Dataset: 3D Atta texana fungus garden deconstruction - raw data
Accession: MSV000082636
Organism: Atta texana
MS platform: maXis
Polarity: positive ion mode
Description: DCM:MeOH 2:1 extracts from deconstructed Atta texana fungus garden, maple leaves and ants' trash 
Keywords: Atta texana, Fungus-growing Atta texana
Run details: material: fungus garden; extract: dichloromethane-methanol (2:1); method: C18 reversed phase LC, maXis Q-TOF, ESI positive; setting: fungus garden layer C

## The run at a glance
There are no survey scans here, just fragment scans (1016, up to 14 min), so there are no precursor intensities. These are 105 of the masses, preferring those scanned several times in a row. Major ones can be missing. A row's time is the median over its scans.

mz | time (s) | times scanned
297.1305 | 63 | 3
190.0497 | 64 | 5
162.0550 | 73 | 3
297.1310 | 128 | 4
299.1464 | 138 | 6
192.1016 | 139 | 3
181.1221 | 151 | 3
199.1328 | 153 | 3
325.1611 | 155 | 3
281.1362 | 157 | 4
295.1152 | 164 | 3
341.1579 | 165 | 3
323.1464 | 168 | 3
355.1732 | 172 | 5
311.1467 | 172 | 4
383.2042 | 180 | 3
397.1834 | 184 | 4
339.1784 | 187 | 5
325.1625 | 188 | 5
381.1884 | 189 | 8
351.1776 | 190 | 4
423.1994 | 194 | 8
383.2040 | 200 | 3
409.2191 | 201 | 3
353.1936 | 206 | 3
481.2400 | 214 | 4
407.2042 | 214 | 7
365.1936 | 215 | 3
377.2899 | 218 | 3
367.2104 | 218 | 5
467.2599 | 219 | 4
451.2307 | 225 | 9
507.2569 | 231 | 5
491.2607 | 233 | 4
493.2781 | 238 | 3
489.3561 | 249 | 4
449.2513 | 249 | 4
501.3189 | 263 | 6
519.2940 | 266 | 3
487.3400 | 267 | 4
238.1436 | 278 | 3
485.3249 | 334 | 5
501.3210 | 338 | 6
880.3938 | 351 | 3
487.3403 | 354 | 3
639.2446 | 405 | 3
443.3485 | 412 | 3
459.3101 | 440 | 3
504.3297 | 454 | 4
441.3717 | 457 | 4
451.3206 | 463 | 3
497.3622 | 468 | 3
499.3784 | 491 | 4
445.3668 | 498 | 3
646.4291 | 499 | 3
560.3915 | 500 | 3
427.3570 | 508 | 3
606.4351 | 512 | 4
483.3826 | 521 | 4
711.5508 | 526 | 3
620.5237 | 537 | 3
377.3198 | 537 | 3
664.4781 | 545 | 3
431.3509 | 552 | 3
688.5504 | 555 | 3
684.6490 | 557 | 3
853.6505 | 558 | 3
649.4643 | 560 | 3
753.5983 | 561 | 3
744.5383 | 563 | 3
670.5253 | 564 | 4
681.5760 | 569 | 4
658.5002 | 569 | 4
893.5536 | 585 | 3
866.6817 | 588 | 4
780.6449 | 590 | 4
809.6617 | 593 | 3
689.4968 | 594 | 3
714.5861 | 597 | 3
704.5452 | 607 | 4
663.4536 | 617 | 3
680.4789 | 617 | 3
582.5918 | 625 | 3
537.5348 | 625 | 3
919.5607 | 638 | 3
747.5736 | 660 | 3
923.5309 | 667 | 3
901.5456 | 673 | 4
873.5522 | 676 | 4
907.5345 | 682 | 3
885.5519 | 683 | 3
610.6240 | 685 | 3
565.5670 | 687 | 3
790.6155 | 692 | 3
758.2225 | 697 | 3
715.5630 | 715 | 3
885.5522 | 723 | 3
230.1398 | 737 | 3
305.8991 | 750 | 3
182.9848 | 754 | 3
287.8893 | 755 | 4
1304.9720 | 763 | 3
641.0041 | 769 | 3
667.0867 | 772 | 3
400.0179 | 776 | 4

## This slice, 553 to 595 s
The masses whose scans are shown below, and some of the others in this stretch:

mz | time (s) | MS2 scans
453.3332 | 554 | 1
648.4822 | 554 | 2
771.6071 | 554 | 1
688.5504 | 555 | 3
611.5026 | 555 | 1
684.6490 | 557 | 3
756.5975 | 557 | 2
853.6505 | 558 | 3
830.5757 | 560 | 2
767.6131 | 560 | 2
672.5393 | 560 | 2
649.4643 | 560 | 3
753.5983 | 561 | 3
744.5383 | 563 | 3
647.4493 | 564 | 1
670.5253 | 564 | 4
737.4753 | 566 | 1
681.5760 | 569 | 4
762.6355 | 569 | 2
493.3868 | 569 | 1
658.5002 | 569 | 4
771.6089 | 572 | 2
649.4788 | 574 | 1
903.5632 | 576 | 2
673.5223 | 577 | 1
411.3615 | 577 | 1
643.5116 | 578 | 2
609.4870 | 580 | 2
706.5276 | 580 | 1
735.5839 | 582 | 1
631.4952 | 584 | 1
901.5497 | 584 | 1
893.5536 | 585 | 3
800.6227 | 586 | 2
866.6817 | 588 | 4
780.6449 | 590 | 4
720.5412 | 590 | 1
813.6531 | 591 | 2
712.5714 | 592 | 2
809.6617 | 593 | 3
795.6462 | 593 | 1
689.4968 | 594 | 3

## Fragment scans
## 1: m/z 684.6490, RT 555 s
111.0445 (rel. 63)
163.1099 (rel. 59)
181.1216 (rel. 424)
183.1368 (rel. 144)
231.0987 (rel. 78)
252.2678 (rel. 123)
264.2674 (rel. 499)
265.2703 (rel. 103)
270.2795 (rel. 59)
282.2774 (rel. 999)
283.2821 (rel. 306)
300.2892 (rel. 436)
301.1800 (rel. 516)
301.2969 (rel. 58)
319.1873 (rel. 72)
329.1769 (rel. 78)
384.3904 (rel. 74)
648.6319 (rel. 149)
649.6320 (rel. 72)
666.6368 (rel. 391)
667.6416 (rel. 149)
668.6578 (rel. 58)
The ion is C42H86NO5+. (p = 0.99).
Assigned peaks: 111.0445: C6H7O2+ | 181.1216: C11H17O2+ | 183.1368: C11H19O2+ | 252.2678: C17H34N+ | 264.2674: C18H34N+ | 270.2795: C17H36NO+ | 282.2774: C18H36NO+ | 300.2892: C18H38NO2+ | 666.6368: C42H84NO4+ (loss of H2O)

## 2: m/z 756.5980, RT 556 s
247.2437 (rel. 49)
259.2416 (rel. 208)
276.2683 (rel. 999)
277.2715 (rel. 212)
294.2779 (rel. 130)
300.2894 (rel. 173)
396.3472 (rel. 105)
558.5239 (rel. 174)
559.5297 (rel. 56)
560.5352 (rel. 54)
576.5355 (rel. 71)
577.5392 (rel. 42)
Likely formula C43H81NO9 ([M+H]+, ion C43H82NO9+). (p = 0.99). Likely class: Sphingolipids.
Assigned peaks: 259.2416: C19H31+ | 276.2683: C19H34N+ | 294.2779: C19H36NO+ | 300.2894: C18H38NO2+ | 396.3472: C24H46NO3+ | 558.5239: C37H68NO2+ (loss of C6H14O7) | 576.5355: C37H70NO3+ (loss of C6H12O6)

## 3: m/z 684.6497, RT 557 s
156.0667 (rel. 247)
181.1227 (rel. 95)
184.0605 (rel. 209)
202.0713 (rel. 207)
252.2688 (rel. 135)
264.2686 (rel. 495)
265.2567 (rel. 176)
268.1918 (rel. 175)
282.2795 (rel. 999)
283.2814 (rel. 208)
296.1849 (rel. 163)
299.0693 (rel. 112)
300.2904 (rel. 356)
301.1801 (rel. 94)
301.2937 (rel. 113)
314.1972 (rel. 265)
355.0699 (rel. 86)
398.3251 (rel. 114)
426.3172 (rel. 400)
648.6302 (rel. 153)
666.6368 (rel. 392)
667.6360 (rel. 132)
Probably Cer 42:0;O4, C42H85NO5, as [M+H]+. (p = 0.75).
Assigned peaks: 181.1227: C11H17O2+ | 252.2688: C17H34N+ | 264.2686: C18H34N+ | 268.1918: C15H26NO3+ | 282.2795: C18H36NO+ | 300.2904: C18H38NO2+ | 648.6302: C42H82NO3+ (loss of 2 H2O) | 666.6368: C42H84NO4+ (loss of H2O)

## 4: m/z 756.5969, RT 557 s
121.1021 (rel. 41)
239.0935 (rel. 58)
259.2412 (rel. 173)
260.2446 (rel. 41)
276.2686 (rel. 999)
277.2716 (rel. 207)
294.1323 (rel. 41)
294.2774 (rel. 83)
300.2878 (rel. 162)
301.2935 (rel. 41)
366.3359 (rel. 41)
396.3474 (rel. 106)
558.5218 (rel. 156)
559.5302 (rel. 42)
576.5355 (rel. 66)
Likely formula C43H81NO9 ([M+H]+, ion C43H82NO9+). (p = 0.98). Likely class: Sphingolipids.
Assigned peaks: 259.2412: C19H31+ | 276.2686: C19H34N+ | 294.1323: C15H20NO5+ | 294.2774: C19H36NO+ | 366.3359: C23H44NO2+ | 396.3474: C24H46NO3+ | 559.5302: C34H71O5+ (loss of C9H11NO4) | 576.5355: C37H70NO3+ (loss of C6H12O6)

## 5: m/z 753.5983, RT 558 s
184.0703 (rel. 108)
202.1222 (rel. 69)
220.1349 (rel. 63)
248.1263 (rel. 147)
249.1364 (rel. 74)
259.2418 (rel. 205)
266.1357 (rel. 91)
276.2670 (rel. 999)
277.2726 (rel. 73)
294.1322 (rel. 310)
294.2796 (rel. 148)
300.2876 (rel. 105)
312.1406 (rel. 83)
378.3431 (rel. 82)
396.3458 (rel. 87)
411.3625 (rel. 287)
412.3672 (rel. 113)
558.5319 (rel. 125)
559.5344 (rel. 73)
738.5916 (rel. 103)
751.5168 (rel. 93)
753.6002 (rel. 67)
Tentatively the lipid HexCer 37:4;O2 (C43H77NO8, [M+NH4]+). (p = 0.58).
Assigned peaks: 202.1222: C13H16NO+ | 259.2418: C19H31+ | 276.2670: C19H34N+ | 294.1322: C15H20NO5+ | 294.2796: C19H36NO+ | 396.3458: C24H46NO3+ | 411.3625: C29H47O+ | 753.6002: precursor

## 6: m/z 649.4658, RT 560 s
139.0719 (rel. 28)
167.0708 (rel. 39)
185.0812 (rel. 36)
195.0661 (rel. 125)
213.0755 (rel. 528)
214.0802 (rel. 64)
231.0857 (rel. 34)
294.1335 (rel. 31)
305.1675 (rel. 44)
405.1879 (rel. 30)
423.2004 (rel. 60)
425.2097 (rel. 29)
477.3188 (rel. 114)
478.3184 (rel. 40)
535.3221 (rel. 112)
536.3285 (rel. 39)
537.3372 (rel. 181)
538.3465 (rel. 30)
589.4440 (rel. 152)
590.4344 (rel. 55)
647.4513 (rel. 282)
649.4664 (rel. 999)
Neutral losses: C2H4O2 to 589.4440. Low-mass fragments fit 167.0708 C9H11O3+.

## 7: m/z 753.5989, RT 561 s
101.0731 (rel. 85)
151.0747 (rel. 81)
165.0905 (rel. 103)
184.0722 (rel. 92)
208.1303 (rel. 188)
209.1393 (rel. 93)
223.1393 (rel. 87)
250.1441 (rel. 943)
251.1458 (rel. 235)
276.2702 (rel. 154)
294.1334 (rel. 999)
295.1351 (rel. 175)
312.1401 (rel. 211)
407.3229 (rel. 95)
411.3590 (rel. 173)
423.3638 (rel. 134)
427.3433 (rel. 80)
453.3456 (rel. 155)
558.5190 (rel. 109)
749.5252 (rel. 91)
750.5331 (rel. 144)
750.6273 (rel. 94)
Tentatively the lipid HexCer 37:4;O2 (C43H77NO8, [M+NH4]+). This scan alone may not settle the call. (p = 0.69).
Assigned peaks: 151.0747: C9H11O2+ | 165.0905: C10H13O2+ | 250.1441: C14H20NO3+ | 294.1334: C15H20NO5+ | 411.3590: C24H47N2O3+ | 427.3433: C25H47O5+ | 453.3456: C26H47NO5+•

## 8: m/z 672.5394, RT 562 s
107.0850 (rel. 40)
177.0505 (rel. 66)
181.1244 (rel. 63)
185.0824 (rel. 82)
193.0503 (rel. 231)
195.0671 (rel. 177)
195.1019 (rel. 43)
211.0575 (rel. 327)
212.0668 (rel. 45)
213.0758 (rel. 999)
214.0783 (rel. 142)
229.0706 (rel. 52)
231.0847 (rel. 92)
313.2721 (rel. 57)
Ion formula probably C38H74NO8+. (p = 0.63).
Assigned peaks: 107.0850: C8H11+ | 193.0503: C10H9O4+ | 195.0671: C13H9NO+• | 195.1019: C11H15O3+ | 213.0758: C10H13O5+ | 229.0706: C10H13O6+ | 313.2721: C19H37O3+

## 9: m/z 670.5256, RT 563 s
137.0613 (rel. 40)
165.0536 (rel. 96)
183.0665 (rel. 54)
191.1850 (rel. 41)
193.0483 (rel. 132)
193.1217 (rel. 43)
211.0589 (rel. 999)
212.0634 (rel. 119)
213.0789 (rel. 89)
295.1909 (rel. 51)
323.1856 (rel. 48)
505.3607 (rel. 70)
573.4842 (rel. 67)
Likely formula C38H68O8 ([M+NH4]+, ion C38H72NO8+). This scan alone may not settle the call. (p = 0.76).
Assigned peaks: 165.0536: C9H9O3+ | 193.0483: C10H9O4+ | 193.1217: C12H17O2+ | 211.0589: C10H11O5+ | 295.1909: C17H27O4+ | 323.1856: C18H27O5+ | 573.4842: C37H65O4+
Ranked candidates for C38H68O8 [M+NH4]+: 15% CCCCCCCCCCCCC(O)C1CCC(C(O)CCCC2OC(C)(C)OC2CCCCCC(O)CC2=CC(C)OC2=O)O1 | 9% CCCCCCCCCCCCC(O)C1CCC(C(O)CCC2CC(CCCCCC(O)CC3=CC(C)OC3=O)OC(C)(C)O2)O1 | 7% CCCCCCCCCCCCC1OC(C)(C)OC1CCC(O)C1CCC(CC(O)CCCCCC(O)CC2=CC(C)OC2=O)O1 | 4% CCCCCCCCCCCCC(O)C1CCC(C(O)CCC(O)C2CCC(CCCCCCC(O)CC3=CC(C)OC3=O)O2)O1 | 65% none of these

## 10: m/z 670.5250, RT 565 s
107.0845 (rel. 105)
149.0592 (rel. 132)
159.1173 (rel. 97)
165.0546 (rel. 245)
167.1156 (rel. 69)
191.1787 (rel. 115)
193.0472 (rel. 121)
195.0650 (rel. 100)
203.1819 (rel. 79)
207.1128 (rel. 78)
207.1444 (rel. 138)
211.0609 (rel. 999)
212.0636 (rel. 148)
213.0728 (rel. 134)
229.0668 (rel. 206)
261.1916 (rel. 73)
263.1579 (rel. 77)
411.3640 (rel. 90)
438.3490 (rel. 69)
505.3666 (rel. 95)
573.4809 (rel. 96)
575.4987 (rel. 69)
Likely formula C38H68O8 ([M+NH4]+, ion C38H72NO8+). This scan alone may not settle the call. (p = 0.76).
Assigned peaks: 107.0845: C8H11+ | 149.0592: C9H9O2+ | 159.1173: C12H15+ | 165.0546: C9H9O3+ | 191.1787: C14H23+ | 195.0650: C10H11O4+ | 211.0609: C10H11O5+
Ranked candidates for C38H68O8 [M+NH4]+: 15% CCCCCCCCCCCCC(O)C1CCC(C(O)CCCC2OC(C)(C)OC2CCCCCC(O)CC2=CC(C)OC2=O)O1 | 9% CCCCCCCCCCCCC(O)C1CCC(C(O)CCC2CC(CCCCCC(O)CC3=CC(C)OC3=O)OC(C)(C)O2)O1 | 7% CCCCCCCCCCCCC1OC(C)(C)OC1CCC(O)C1CCC(CC(O)CCCCCC(O)CC2=CC(C)OC2=O)O1 | 4% CCCCCCCCCCCCC(O)C1CCC(C(O)CCC(O)C2CCC(CCCCCCC(O)CC3=CC(C)OC3=O)O2)O1 | 65% none of these

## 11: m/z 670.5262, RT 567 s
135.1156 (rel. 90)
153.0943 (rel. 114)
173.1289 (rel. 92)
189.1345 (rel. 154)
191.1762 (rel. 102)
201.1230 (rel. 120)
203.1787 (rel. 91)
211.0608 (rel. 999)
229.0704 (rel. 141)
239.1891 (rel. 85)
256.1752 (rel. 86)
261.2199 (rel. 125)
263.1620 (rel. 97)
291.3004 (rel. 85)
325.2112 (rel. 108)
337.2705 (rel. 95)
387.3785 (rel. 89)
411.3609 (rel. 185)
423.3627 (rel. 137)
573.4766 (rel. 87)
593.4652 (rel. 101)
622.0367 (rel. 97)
Ion formula probably C38H72NO8+. This scan alone may not settle the call. (p = 0.73).
Assigned peaks: 203.1787: C15H23+ | 211.0608: C10H11O5+ | 229.0704: C10H13O6+ | 261.2199: C18H29O+ | 593.4652: C35H63NO6+•
Ranked candidates for C38H68O8 [M+NH4]+: 13% CCCCCCCCCCCCC(O)C1CCC(C(O)CCCC2OC(C)(C)OC2CCCCCC(O)CC2=CC(C)OC2=O)O1 | 8% CCCCCCCCCCCCC(O)C1CCC(C(O)CCC2CC(CCCCCC(O)CC3=CC(C)OC3=O)OC(C)(C)O2)O1 | 6% CCCCCCCCCCCCC1OC(C)(C)OC1CCC(O)C1CCC(CC(O)CCCCCC(O)CC2=CC(C)OC2=O)O1 | 4% CCCCCCCCCCCCC(O)C1CCC(C(O)CCC(O)C2CCC(CCCCCCC(O)CC3=CC(C)OC3=O)O2)O1 | 69% none of these

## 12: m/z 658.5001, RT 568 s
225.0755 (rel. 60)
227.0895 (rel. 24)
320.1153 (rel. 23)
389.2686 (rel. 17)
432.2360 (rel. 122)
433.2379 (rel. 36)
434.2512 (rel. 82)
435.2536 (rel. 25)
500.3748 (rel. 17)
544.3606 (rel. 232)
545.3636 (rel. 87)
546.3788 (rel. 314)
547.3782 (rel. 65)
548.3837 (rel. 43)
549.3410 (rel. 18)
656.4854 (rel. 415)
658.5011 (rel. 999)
Formula candidates: C40H68NO6+ 0.11.

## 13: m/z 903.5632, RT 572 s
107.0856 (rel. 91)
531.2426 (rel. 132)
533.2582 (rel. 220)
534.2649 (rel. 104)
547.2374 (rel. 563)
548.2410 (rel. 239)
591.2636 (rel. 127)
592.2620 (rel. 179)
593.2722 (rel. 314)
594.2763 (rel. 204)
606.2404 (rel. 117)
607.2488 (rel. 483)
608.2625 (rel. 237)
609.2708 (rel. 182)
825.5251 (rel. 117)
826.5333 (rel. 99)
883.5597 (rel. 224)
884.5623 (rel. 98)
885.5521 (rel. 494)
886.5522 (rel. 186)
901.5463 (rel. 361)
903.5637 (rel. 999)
Likely formula C55H74N4O7 ([M+H]+, ion C55H75N4O7+). (p = 0.76). Likely class: Tetrapyrroles and derivatives.
Assigned peaks: 107.0856: C8H11+ | 531.2426: C35H33NO4+• | 533.2582: C35H35NO4+• | 534.2649: C35H36NO4+ | 547.2374: C35H33NO5+• | 591.2636: C37H37NO6+• | 593.2722: C35H37N4O5+ | 608.2625: C37H38NO7+ | 609.2708: C35H37N4O6+ | 825.5251: C50H71N3O7+• | 826.5333: C50H72N3O7+ (loss of C5H3N) | 885.5521: C55H73N4O6+ (loss of H2O) | 903.5637: precursor

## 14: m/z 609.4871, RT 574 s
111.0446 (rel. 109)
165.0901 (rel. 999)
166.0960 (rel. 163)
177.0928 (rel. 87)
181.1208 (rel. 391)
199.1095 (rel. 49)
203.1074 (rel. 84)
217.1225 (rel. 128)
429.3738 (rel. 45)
Ion formula probably C40H65O4+. This scan alone may not settle the call. (p = 0.81).
Assigned peaks: 111.0446: C6H7O2+ | 165.0901: C10H13O2+ | 203.1074: C13H15O2+ | 217.1225: C14H17O2+ | 429.3738: C29H49O2+ (loss of C11H16O2)

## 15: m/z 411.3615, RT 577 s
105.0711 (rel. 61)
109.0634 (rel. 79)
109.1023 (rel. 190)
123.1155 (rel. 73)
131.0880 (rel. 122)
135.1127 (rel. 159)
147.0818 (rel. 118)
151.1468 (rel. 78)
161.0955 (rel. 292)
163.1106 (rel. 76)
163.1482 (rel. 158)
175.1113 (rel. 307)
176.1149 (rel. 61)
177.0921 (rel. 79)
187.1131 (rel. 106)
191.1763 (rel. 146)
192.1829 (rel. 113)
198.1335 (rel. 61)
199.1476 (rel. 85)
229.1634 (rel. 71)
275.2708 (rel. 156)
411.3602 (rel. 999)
The ion is C29H47O+.

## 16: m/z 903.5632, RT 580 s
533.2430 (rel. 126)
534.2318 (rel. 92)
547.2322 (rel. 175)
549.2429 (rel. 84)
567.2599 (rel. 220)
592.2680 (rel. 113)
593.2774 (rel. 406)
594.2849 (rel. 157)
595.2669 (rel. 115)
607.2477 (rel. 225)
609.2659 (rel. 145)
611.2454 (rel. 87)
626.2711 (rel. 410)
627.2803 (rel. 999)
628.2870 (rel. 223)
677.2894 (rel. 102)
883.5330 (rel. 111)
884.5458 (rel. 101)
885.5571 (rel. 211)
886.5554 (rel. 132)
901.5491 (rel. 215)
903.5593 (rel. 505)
Ion formula probably C55H75N4O7+. (p = 0.58). Likely class: Tetrapyrroles and derivatives.
Assigned peaks: 533.2430: C34H33N2O4+ | 547.2322: C33H31N4O4+ | 567.2599: C33H35N4O5+ | 592.2680: C37H38NO6+ | 593.2774: C35H37N4O5+ | 594.2849: C37H40NO6+ | 595.2669: C37H39O7+ | 626.2711: C35H38N4O7+• | 627.2803: C35H39N4O7+ | 628.2870: C35H40N4O7+• | 884.5458: C55H72N4O6+• | 886.5554: C55H74N4O6+• | 903.5593: precursor

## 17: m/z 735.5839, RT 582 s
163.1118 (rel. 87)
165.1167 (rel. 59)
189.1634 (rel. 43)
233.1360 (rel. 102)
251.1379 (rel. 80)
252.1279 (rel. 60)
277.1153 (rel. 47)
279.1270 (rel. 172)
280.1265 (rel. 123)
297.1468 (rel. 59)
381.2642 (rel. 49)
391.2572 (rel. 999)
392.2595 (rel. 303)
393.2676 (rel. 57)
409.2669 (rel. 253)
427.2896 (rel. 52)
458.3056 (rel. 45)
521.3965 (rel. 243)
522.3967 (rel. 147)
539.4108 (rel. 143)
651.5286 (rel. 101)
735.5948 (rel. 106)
Ion formula probably C43H79N2O7+. (p = 0.59).
Assigned peaks: 163.1118: C11H15O+ | 189.1634: C14H21+ | 251.1379: C13H19N2O3+ | 297.1468: C19H21O3+ | 381.2642: C22H37O5+ | 391.2572: C22H35N2O4+ | 521.3965: C30H53N2O5+ | 651.5286: C38H71N2O6+ (loss of C5H8O) | 735.5948: precursor

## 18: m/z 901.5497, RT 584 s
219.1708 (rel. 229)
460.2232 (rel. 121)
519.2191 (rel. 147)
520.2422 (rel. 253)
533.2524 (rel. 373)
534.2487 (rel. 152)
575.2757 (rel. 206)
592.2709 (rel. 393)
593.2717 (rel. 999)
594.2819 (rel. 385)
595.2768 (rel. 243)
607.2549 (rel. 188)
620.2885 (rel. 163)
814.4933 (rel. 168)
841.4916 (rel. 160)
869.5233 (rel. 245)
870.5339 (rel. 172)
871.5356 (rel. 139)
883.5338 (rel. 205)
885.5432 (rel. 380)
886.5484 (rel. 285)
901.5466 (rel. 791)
Ion formula probably C55H73N4O7+. This scan alone may not settle the call. (p = 0.81).
Assigned peaks: 219.1708: C10H23N2O3+ | 460.2232: C27H30N3O4+ | 520.2422: C29H34N3O6+ | 534.2487: C31H36NO7+ | 592.2709: C37H38NO6+ | 594.2819: C37H40NO6+ | 607.2549: C35H35N4O6+ | 620.2885: C38H40N2O6+• | 841.4916: C52H65N4O6+ (loss of C3H8O) | 869.5233: C54H69N4O6+ (loss of CH4O) | 871.5356: C54H71N4O6+ (loss of CH2O) | 883.5338: C55H71N4O6+ (loss of H2O) | 901.5466: precursor

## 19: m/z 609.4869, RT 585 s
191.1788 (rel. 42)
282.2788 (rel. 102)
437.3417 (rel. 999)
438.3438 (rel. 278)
The ion is C40H65O4+. (p = 0.99).
Assigned peaks: 191.1788: C14H23+ | 437.3417: C30H45O2+ (loss of C10H20O2)

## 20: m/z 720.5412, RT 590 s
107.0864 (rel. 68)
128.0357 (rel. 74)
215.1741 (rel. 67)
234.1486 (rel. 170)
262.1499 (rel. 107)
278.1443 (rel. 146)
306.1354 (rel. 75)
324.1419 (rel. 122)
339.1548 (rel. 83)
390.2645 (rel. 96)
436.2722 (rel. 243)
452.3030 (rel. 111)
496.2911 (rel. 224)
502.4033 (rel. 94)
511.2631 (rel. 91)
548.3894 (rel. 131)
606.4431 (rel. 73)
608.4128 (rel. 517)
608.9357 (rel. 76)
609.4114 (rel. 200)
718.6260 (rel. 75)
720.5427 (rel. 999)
No confident match or formula.

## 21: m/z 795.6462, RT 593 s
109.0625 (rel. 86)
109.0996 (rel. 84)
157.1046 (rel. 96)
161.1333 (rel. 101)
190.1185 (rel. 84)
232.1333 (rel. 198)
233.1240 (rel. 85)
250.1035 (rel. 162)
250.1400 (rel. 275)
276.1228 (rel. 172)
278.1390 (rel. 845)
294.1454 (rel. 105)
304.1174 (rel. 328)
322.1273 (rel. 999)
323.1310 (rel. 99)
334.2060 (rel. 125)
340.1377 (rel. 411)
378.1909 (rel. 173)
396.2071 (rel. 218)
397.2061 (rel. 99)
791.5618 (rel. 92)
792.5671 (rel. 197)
Not annotated.

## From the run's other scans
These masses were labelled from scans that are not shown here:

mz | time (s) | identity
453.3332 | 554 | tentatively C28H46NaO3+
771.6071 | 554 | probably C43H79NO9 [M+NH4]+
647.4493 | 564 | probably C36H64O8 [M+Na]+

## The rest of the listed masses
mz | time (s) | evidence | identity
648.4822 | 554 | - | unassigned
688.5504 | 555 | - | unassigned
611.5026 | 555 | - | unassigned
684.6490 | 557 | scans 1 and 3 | likely Cer 42:0;O4, C42H85NO5 [M+H]+
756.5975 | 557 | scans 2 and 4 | probably C43H81NO9 [M+H]+
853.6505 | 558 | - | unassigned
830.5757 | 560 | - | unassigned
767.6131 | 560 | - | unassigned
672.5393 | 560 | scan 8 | tentatively C38H74NO8+
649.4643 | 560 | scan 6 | unassigned
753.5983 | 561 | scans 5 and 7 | tentatively HexCer 37:4;O2, C43H77NO8 [M+NH4]+
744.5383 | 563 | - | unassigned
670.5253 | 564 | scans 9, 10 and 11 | probably C38H68O8 [M+NH4]+
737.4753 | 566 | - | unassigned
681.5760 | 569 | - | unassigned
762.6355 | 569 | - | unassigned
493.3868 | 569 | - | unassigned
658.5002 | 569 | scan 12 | unassigned
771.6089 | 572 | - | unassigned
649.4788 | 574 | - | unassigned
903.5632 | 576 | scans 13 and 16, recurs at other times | probably C55H74N4O7 [M+H]+ (perhaps background, or a peak's tail)
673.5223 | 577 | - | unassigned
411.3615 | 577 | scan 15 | probably C29H47O+
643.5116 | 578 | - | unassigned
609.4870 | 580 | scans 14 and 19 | tentatively C40H65O4+
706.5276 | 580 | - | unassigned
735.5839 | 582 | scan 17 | tentatively C43H79N2O7+
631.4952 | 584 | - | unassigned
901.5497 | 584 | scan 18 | tentatively C55H73N4O7+
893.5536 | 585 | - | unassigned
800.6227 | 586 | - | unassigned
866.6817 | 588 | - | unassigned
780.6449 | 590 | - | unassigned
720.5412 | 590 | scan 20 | unassigned
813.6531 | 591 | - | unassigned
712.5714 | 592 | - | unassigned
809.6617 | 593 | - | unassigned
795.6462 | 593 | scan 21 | unassigned
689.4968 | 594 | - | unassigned